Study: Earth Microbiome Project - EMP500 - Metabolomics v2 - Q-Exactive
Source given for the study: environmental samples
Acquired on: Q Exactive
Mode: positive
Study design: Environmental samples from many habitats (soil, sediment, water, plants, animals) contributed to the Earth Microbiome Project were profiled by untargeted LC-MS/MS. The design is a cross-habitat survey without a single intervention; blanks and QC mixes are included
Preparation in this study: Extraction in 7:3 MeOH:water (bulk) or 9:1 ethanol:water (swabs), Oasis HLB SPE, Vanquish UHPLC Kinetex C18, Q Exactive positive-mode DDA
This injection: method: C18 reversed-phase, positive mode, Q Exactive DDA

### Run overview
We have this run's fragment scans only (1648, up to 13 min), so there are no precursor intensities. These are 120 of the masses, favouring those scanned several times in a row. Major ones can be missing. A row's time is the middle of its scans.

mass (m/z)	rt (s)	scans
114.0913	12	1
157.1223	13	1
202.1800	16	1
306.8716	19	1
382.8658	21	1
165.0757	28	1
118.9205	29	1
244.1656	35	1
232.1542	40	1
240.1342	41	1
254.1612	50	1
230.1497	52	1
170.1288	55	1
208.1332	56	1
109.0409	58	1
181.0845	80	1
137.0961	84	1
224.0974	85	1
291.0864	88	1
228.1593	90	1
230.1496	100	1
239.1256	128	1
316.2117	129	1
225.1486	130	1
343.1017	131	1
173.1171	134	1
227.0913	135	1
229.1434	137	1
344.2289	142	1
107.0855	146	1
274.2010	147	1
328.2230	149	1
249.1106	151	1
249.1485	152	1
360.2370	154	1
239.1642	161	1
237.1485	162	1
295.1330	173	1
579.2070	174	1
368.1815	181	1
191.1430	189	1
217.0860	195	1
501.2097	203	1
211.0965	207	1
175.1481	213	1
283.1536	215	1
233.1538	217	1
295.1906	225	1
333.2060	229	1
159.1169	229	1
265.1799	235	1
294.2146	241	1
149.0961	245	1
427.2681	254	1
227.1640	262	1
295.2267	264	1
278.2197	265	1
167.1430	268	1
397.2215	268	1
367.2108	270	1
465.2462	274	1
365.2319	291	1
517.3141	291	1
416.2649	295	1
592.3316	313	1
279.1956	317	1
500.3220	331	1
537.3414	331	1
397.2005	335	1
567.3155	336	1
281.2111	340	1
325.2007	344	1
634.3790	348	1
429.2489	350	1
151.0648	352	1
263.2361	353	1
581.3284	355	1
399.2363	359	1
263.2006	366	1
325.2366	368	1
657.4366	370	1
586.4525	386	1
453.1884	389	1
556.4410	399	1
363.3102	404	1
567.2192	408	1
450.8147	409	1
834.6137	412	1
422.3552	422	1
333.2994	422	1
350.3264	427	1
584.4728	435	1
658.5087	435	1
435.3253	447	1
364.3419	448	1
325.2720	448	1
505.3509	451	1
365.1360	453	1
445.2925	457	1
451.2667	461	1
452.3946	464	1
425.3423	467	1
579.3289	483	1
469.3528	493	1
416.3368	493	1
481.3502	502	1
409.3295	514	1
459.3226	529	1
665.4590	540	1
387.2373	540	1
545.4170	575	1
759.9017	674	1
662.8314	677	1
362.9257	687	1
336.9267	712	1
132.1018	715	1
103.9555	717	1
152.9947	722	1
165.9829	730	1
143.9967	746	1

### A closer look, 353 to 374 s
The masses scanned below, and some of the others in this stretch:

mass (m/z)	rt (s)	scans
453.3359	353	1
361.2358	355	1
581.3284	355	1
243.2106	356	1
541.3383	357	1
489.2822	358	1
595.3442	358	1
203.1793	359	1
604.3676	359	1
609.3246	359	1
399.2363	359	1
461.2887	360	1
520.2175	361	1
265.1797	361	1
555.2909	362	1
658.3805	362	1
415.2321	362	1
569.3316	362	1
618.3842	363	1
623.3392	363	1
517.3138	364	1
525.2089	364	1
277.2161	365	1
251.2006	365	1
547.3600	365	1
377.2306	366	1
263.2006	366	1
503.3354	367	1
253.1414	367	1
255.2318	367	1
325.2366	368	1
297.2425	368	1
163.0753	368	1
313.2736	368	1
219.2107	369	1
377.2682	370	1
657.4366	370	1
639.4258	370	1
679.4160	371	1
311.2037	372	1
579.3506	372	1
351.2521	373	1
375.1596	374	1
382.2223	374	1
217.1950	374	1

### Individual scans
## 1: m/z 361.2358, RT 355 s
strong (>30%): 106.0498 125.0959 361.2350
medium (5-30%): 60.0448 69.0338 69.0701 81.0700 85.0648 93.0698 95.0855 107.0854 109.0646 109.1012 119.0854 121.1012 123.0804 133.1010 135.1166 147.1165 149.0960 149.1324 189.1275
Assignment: Small ions: 149.1324 C11H17+, 149.0960 C10H13O+, 147.1165 C11H15+, 135.1166 C10H15+, 133.1010 C10H13+, 125.0959 C8H13O+, 123.0804 C8H11O+, 119.0854 C9H11+, 109.1012 C8H13+, 109.0646 C7H9O+, 107.0854 C8H11+, 106.0498 C3H8NO3+, 95.0855 C7H11+, 93.0698 C7H9+, 85.0648 C5H9O+, 81.0700 C6H9+, 69.0701 C5H9+, 69.0338 C4H5O+, 60.0448 C2H6NO+.

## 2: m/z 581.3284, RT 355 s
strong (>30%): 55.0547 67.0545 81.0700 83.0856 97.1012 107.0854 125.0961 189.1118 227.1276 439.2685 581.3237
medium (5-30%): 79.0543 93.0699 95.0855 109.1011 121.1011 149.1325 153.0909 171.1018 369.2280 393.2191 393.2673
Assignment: C29H50NaO10+; most likely C29H50O10 as [M+Na]+. No structure assigned. Another ion of the same compound would help confirm this.
Peak formulas, by exact mass:
  55.0547 = C4H7+
  67.0545 = C5H7+
  79.0543 = C6H7+
  81.0700 = C6H9+
  83.0856 = C6H11+
  93.0699 = C7H9+
  95.0855 = C7H11+
  97.1012 = C7H13+
  107.0854 = C8H11+
  109.1011 = C8H13+
  125.0961 = C8H13O+
  149.1325 = C11H17+
  153.0909 = C9H13O2+
  171.1018 = C9H15O3+
  189.1118 = C9H17O4+
  227.1276 = C12H19O4+
  369.2280 = C20H33O6+
  439.2685 = C24H39O7+
  581.3237 = C29H50NaO10+ precursor

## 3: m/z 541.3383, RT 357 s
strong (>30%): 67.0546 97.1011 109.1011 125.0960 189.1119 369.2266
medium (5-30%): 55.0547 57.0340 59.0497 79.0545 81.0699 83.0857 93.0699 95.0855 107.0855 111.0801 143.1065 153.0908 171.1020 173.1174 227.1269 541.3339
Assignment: Tentative composition C29H49O9+. Another ion of the same compound would help confirm this.
Peak formulas, by exact mass:
  55.0547 = C4H7+
  57.0340 = C3H5O+
  59.0497 = C3H7O+
  67.0546 = C5H7+
  79.0545 = C6H7+
  81.0699 = C6H9+
  83.0857 = C6H11+
  93.0699 = C7H9+
  95.0855 = C7H11+
  97.1011 = C7H13+
  107.0855 = C8H11+
  109.1011 = C8H13+
  111.0801 = C7H11O+
  125.0960 = C8H13O+
  143.1065 = C8H15O2+
  153.0908 = C9H13O2+
  171.1020 = C9H15O3+
  173.1174 = C9H17O3+
  189.1119 = C9H17O4+
  227.1269 = C12H19O4+
  369.2266 = C20H33O6+
  541.3339 = C29H49O9+ precursor

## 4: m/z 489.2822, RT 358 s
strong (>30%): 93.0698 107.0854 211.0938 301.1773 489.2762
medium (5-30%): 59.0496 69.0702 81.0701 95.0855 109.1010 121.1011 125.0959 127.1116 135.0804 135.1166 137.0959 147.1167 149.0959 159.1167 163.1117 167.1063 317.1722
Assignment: Small ions: 163.1117 C11H15O+, 159.1167 C12H15+, 149.0959 C10H13O+, 147.1167 C11H15+, 137.0959 C9H13O+, 135.1166 C10H15+, 135.0804 C9H11O+, 127.1116 C8H15O+, 125.0959 C8H13O+, 109.1010 C8H13+, 107.0854 C8H11+, 95.0855 C7H11+, 93.0698 C7H9+, 81.0701 C6H9+, 69.0702 C5H9+, 59.0496 C3H7O+. Formula candidates: C26H42NaO7+, score 0.29.

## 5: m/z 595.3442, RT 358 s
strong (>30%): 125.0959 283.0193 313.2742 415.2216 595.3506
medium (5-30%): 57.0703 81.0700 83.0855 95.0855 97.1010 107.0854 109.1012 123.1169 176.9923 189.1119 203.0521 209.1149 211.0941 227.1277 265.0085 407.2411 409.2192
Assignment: Small ions: 125.0959 C8H13O+, 123.1169 C9H15+, 109.1012 C8H13+, 107.0854 C8H11+, 97.1010 C7H13+, 95.0855 C7H11+, 83.0855 C6H11+, 81.0700 C6H9+, 57.0703 C4H9+.

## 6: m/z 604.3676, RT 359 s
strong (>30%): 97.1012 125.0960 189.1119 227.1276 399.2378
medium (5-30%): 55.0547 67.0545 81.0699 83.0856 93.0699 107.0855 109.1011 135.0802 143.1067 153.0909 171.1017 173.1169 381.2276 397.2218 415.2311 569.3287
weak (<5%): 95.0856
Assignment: Tentative composition C30H54NO11+.
Peak formulas, by exact mass:
  55.0547 = C4H7+
  67.0545 = C5H7+
  81.0699 = C6H9+
  83.0856 = C6H11+
  93.0699 = C7H9+
  95.0856 = C7H11+
  97.1012 = C7H13+
  107.0855 = C8H11+
  109.1011 = C8H13+
  125.0960 = C8H13O+
  135.0802 = C9H11O+
  143.1067 = C8H15O2+
  153.0909 = C9H13O2+
  171.1017 = C9H15O3+
  173.1169 = C9H17O3+
  189.1119 = C9H17O4+
  227.1276 = C12H19O4+
  381.2276 = C21H33O6+
  397.2218 = C21H33O7+
  399.2378 = C21H35O7+
  415.2311 = C21H35O8+

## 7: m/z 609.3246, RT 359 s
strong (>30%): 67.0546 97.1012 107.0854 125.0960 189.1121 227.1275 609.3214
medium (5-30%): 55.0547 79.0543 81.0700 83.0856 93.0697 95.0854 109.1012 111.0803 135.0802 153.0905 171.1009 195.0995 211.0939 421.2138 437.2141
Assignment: Tentative composition C30H50NaO11+.
Peak formulas, by exact mass:
  55.0547 = C4H7+
  67.0546 = C5H7+
  79.0543 = C6H7+
  81.0700 = C6H9+
  83.0856 = C6H11+
  93.0697 = C7H9+
  95.0854 = C7H11+
  97.1012 = C7H13+
  107.0854 = C8H11+
  109.1012 = C8H13+
  111.0803 = C7H11O+
  125.0960 = C8H13O+
  135.0802 = C9H11O+
  153.0905 = C9H13O2+
  171.1009 = C9H15O3+
  189.1121 = C9H17O4+
  195.0995 = C9H16NaO3+
  211.0939 = C9H16NaO4+
  227.1275 = C12H19O4+
  437.2141 = C21H34NaO8+
  609.3214 = C30H50NaO11+ precursor

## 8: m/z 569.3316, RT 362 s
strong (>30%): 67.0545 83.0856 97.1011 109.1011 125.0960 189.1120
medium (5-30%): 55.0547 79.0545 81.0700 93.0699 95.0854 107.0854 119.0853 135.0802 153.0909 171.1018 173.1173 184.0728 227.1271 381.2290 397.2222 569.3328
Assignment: Formula candidates: C30H49O10+, score 0.90. If C30H49O10+: fragments: 397.2222 C21H33O7+, 227.1271 C12H19O4+, 189.1120 C9H17O4+, 173.1173 C9H17O3+, 171.1018 C9H15O3+, 153.0909 C9H13O2+, 135.0802 C9H11O+, 125.0960 C8H13O+, 119.0853 C9H11+, 109.1011 C8H13+, 107.0854 C8H11+, 97.1011 C7H13+, 95.0854 C7H11+, 93.0699 C7H9+, 83.0856 C6H11+, 81.0700 C6H9+, 79.0545 C6H7+, 67.0545 C5H7+, 55.0547 C4H7+.

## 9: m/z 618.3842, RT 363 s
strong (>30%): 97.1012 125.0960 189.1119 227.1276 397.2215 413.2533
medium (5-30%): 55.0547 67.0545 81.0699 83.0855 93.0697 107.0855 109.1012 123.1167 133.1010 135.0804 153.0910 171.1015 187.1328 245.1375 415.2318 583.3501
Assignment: Tentative composition C31H56NO11+.
Peak formulas, by exact mass:
  55.0547 = C4H7+
  67.0545 = C5H7+
  81.0699 = C6H9+
  83.0855 = C6H11+
  93.0697 = C7H9+
  97.1012 = C7H13+
  107.0855 = C8H11+
  109.1012 = C8H13+
  123.1167 = C9H15+
  125.0960 = C8H13O+
  133.1010 = C10H13+
  135.0804 = C9H11O+
  153.0910 = C9H13O2+
  171.1015 = C9H15O3+
  187.1328 = C10H19O3+
  189.1119 = C9H17O4+
  227.1276 = C12H19O4+
  245.1375 = C12H21O5+
  397.2215 = C21H33O7+
  413.2533 = C22H37O7+
  415.2318 = C21H35O8+

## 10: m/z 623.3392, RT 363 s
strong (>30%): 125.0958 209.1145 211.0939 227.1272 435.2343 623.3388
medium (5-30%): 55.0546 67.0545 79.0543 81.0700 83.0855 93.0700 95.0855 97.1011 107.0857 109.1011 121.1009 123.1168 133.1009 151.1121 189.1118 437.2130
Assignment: C31H52NaO11+; most likely C31H52O11 as [M+Na]+. No structure assigned.
Peak formulas, by exact mass:
  55.0546 = C4H7+
  67.0545 = C5H7+
  79.0543 = C6H7+
  81.0700 = C6H9+
  83.0855 = C6H11+
  93.0700 = C7H9+
  95.0855 = C7H11+
  97.1011 = C7H13+
  107.0857 = C8H11+
  109.1011 = C8H13+
  123.1168 = C9H15+
  125.0958 = C8H13O+
  133.1009 = C10H13+
  151.1121 = C10H15O+
  189.1118 = C9H17O4+
  209.1145 = C10H18NaO3+
  211.0939 = C9H16NaO4+
  227.1272 = C12H19O4+
  435.2343 = C22H36NaO7+
  437.2130 = C21H34NaO8+
  623.3388 = C31H52NaO11+ precursor

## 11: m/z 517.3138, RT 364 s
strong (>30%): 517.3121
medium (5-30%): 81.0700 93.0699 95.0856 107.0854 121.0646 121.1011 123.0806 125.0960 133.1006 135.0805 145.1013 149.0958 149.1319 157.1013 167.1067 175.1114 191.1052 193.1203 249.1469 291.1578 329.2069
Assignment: Tentative composition C28H46NaO7+.
Peak formulas, by exact mass:
  81.0700 = C6H9+
  93.0699 = C7H9+
  95.0856 = C7H11+
  107.0854 = C8H11+
  121.0646 = C8H9O+
  123.0806 = C8H11O+
  125.0960 = C8H13O+
  133.1006 = C10H13+
  135.0805 = C9H11O+
  145.1013 = C11H13+
  149.0958 = C10H13O+
  149.1319 = C11H17+
  157.1013 = C12H13+
  167.1067 = C10H15O2+
  175.1114 = C12H15O+
  193.1203 = C10H18NaO2+
  249.1469 = C13H22NaO3+
  517.3121 = C28H46NaO7+ precursor

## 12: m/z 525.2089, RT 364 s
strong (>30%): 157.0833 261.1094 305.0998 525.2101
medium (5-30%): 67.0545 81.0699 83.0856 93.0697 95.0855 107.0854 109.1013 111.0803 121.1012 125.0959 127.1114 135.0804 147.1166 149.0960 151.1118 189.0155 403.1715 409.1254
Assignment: C27H34NaO9+; most likely C27H34O9 as [M+Na]+. No structure assigned.
Peak formulas, by exact mass:
  67.0545 = C5H7+
  81.0699 = C6H9+
  83.0856 = C6H11+
  93.0697 = C7H9+
  95.0855 = C7H11+
  107.0854 = C8H11+
  109.1013 = C8H13+
  111.0803 = C7H11O+
  125.0959 = C8H13O+
  127.1114 = C8H15O+
  135.0804 = C9H11O+
  147.1166 = C11H15+
  149.0960 = C10H13O+
  151.1118 = C10H15O+
  157.0833 = C6H14NaO3+
  189.0155 = C8H6NaO4+
  261.1094 = C13H18NaO4+
  305.0998 = C14H18NaO6+
  403.1715 = C20H28NaO7+
  409.1254 = C21H22NaO7+
  525.2101 = C27H34NaO9+ precursor

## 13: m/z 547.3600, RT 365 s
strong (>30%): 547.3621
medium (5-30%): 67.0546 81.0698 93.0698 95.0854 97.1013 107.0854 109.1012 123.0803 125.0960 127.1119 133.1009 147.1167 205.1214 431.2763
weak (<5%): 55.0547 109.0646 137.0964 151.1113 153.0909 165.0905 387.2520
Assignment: Tentative composition C30H52NaO7+. This scan alone may not settle the call.
Peak formulas, by exact mass:
  55.0547 = C4H7+
  67.0546 = C5H7+
  81.0698 = C6H9+
  93.0698 = C7H9+
  95.0854 = C7H11+
  97.1013 = C7H13+
  107.0854 = C8H11+
  109.0646 = C7H9O+
  109.1012 = C8H13+
  123.0803 = C8H11O+
  125.0960 = C8H13O+
  127.1119 = C8H15O+
  133.1009 = C10H13+
  137.0964 = C9H13O+
  147.1167 = C11H15+
  151.1113 = C10H15O+
  153.0909 = C9H13O2+
  165.0905 = C10H13O2+
  205.1214 = C13H17O2+
  431.2763 = C24H40NaO5+
  547.3621 = C30H52NaO7+ precursor

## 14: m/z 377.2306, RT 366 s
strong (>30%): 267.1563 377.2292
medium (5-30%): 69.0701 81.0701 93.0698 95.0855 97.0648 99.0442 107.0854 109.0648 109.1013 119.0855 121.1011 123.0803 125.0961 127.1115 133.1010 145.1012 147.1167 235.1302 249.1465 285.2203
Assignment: Small ions: 147.1167 C11H15+, 145.1012 C11H13+, 133.1010 C10H13+, 127.1115 C8H15O+, 125.0961 C8H13O+, 123.0803 C8H11O+, 119.0855 C9H11+, 109.1013 C8H13+, 109.0648 C7H9O+, 107.0854 C8H11+, 99.0442 C5H7O2+, 97.0648 C6H9O+, 95.0855 C7H11+, 93.0698 C7H9+, 81.0701 C6H9+, 69.0701 C5H9+.

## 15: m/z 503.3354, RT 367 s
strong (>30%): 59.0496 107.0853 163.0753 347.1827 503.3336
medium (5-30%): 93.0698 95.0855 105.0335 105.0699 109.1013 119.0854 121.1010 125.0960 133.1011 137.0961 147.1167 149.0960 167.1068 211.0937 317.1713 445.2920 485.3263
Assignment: Tentative composition C30H47O6+. Another ion of the same compound would help confirm this.
Peak formulas, by exact mass:
  59.0496 = C3H7O+
  93.0698 = C7H9+
  95.0855 = C7H11+
  105.0335 = C7H5O+
  105.0699 = C8H9+
  107.0853 = C8H11+
  109.1013 = C8H13+
  119.0854 = C9H11+
  125.0960 = C8H13O+
  133.1011 = C10H13+
  137.0961 = C9H13O+
  147.1167 = C11H15+
  149.0960 = C10H13O+
  163.0753 = C10H11O2+
  167.1068 = C10H15O2+
  485.3263 = C30H45O5+ (loss of H2O)
  503.3336 = C30H47O6+ precursor

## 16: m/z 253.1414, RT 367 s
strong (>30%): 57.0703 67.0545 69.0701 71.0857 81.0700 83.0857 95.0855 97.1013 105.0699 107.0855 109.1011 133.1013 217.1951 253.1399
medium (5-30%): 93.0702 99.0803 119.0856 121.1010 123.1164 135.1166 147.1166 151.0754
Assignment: C12H22NaO4+; most likely C12H22O4 as [M+Na]+. No structure assigned.
Peak formulas, by exact mass:
  57.0703 = C4H9+
  67.0545 = C5H7+
  69.0701 = C5H9+
  71.0857 = C5H11+
  81.0700 = C6H9+
  83.0857 = C6H11+
  93.0702 = C7H9+
  95.0855 = C7H11+
  97.1013 = C7H13+
  99.0803 = C6H11O+
  105.0699 = C8H9+
  107.0855 = C8H11+
  109.1011 = C8H13+
  119.0856 = C9H11+
  123.1164 = C9H15+
  133.1013 = C10H13+
  135.1166 = C10H15+
  147.1166 = C11H15+
  151.0754 = C9H11O2+
  253.1399 = C12H22NaO4+ precursor

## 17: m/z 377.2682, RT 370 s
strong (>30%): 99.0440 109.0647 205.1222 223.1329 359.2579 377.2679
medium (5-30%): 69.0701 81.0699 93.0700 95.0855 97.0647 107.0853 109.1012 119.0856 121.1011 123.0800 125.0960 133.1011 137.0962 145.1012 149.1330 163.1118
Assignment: Composition C23H37O4+; not identified further. This scan alone may not settle the call.
Peak formulas, by exact mass:
  69.0701 = C5H9+
  81.0699 = C6H9+
  93.0700 = C7H9+
  95.0855 = C7H11+
  97.0647 = C6H9O+
  99.0440 = C5H7O2+
  107.0853 = C8H11+
  109.0647 = C7H9O+
  109.1012 = C8H13+
  119.0856 = C9H11+
  123.0800 = C8H11O+
  125.0960 = C8H13O+
  133.1011 = C10H13+
  137.0962 = C9H13O+
  145.1012 = C11H13+
  149.1330 = C11H17+
  163.1118 = C11H15O+
  205.1222 = C13H17O2+
  223.1329 = C13H19O3+
  359.2579 = C23H35O3+ (loss of H2O)
  377.2679 = C23H37O4+ precursor

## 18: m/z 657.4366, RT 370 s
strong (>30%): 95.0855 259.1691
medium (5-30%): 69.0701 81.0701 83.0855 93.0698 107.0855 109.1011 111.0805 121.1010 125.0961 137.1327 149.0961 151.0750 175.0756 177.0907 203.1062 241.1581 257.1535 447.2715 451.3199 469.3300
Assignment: Formula candidates: C39H61O8+, score 0.77. Top candidate: [M+H]+ of C39H60O8. If C39H61O8+: assigned ions: 469.3300 C30H45O4+, 451.3199 C30H43O3+, 259.1691 C17H23O2+, 257.1535 C17H21O2+, 241.1581 C17H21O+, 203.1062 C13H15O2+, 177.0907 C11H13O2+, 175.0756 C11H11O2+, 151.0750 C9H11O2+, 149.0961 C10H13O+, 137.1327 C10H17+, 125.0961 C8H13O+, 111.0805 C7H11O+, 109.1011 C8H13+, 107.0855 C8H11+, 95.0855 C7H11+, 93.0698 C7H9+, 83.0855 C6H11+, 81.0701 C6H9+, 69.0701 C5H9+.

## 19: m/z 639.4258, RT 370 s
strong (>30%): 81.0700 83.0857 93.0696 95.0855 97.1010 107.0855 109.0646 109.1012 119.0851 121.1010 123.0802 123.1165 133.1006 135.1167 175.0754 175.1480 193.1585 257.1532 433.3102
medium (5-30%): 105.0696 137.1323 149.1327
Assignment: Formula candidates: C39H59O7+, score 0.75. Top candidate: [M+H]+ of C39H58O7. If C39H59O7+: assigned ions: 433.3102 C30H41O2+, 257.1532 C17H21O2+, 193.1585 C13H21O+, 175.1480 C13H19+, 175.0754 C11H11O2+, 149.1327 C11H17+, 137.1323 C10H17+, 135.1167 C10H15+, 133.1006 C10H13+, 123.1165 C9H15+, 123.0802 C8H11O+, 119.0851 C9H11+, 109.1012 C8H13+, 109.0646 C7H9O+, 107.0855 C8H11+, 105.0696 C8H9+, 97.1010 C7H13+, 95.0855 C7H11+, 93.0696 C7H9+, 83.0857 C6H11+, 81.0700 C6H9+.

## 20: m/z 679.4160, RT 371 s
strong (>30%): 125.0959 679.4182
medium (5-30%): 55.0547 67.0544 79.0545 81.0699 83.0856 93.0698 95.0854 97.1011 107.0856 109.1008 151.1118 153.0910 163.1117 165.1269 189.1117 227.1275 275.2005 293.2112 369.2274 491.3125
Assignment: Small ions: 165.1269 C11H17O+, 163.1117 C11H15O+, 153.0910 C9H13O2+, 151.1118 C10H15O+, 125.0959 C8H13O+, 109.1008 C8H13+, 107.0856 C8H11+, 97.1011 C7H13+, 95.0854 C7H11+, 93.0698 C7H9+, 83.0856 C6H11+, 81.0699 C6H9+, 79.0545 C6H7+, 67.0544 C5H7+, 55.0547 C4H7+. Formula candidates: C36H59N2O10+, score 0.38.

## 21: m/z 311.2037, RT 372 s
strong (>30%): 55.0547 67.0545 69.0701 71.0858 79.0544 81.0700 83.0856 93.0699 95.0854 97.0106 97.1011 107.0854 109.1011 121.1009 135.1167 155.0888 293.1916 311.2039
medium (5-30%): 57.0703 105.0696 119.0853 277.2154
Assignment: Tentative composition C18H31O2S+.
Peak formulas, by exact mass:
  55.0547 = C4H7+
  57.0703 = C4H9+
  67.0545 = C5H7+
  69.0701 = C5H9+
  71.0858 = C5H11+
  79.0544 = C6H7+
  81.0700 = C6H9+
  83.0856 = C6H11+
  93.0699 = C7H9+
  95.0854 = C7H11+
  97.0106 = C5H5S+
  97.1011 = C7H13+
  105.0696 = C8H9+
  107.0854 = C8H11+
  109.1011 = C8H13+
  119.0853 = C9H11+
  135.1167 = C10H15+
  155.0888 = C9H15S+
  277.2154 = C18H29O2+ (loss of H2S)
  311.2039 = C18H31O2S+ precursor

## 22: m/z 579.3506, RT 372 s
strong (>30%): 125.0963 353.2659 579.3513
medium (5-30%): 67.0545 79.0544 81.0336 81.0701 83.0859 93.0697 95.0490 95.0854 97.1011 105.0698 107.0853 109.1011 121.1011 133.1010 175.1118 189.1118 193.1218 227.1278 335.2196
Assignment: Tentative composition C30H52NaO9+. Another ion of the same compound would help confirm this.
Peak formulas, by exact mass:
  67.0545 = C5H7+
  79.0544 = C6H7+
  81.0336 = C5H5O+
  81.0701 = C6H9+
  83.0859 = C6H11+
  93.0697 = C7H9+
  95.0490 = C6H7O+
  95.0854 = C7H11+
  97.1011 = C7H13+
  105.0698 = C8H9+
  107.0853 = C8H11+
  109.1011 = C8H13+
  125.0963 = C8H13O+
  133.1010 = C10H13+
  175.1118 = C12H15O+
  189.1118 = C9H17O4+
  193.1218 = C12H17O2+
  227.1278 = C12H19O4+
  335.2196 = C18H32NaO4+
  353.2659 = C19H38NaO4+
  579.3513 = C30H52NaO9+ precursor

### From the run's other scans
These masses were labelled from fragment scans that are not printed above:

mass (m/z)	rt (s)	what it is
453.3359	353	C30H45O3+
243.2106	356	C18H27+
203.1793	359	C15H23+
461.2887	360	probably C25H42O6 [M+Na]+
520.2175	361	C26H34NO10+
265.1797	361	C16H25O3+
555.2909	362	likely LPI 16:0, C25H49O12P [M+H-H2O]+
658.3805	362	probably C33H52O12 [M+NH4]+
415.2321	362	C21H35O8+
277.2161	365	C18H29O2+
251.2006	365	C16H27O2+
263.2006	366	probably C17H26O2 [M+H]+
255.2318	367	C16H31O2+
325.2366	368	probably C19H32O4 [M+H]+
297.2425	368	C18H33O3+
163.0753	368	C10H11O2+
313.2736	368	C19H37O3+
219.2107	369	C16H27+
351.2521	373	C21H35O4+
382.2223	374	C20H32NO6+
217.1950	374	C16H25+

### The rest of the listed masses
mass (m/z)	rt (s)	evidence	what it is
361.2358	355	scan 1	unlabelled
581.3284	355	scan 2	probably C29H50O10 [M+Na]+
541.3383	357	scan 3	tentatively C29H49O9+
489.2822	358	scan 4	unlabelled
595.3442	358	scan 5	unlabelled
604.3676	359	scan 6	tentatively C30H54NO11+
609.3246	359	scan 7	tentatively C30H50NaO11+
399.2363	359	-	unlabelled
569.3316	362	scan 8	unlabelled
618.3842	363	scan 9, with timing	probably [M+NH4]+ of the molecule that gives 623.3392 (C31H52O11)
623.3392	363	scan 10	probably C31H52O11 [M+Na]+
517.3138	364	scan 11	tentatively C28H46NaO7+
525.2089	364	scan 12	probably C27H34O9 [M+Na]+
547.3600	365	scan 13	tentatively C30H52NaO7+
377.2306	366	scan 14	unlabelled
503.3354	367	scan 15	tentatively C30H47O6+
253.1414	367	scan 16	probably C12H22O4 [M+Na]+
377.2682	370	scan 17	probably C23H37O4+
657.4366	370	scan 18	unlabelled
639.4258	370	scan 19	unlabelled
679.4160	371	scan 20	unlabelled
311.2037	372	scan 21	tentatively C18H31O2S+
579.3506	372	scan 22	tentatively C30H52NaO9+
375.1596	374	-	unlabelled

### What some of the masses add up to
- At 363 s, 2 masses probably come from one molecule, C31H52O11: 623.3392 [M+Na]+ and 618.3842 [M+NH4]+.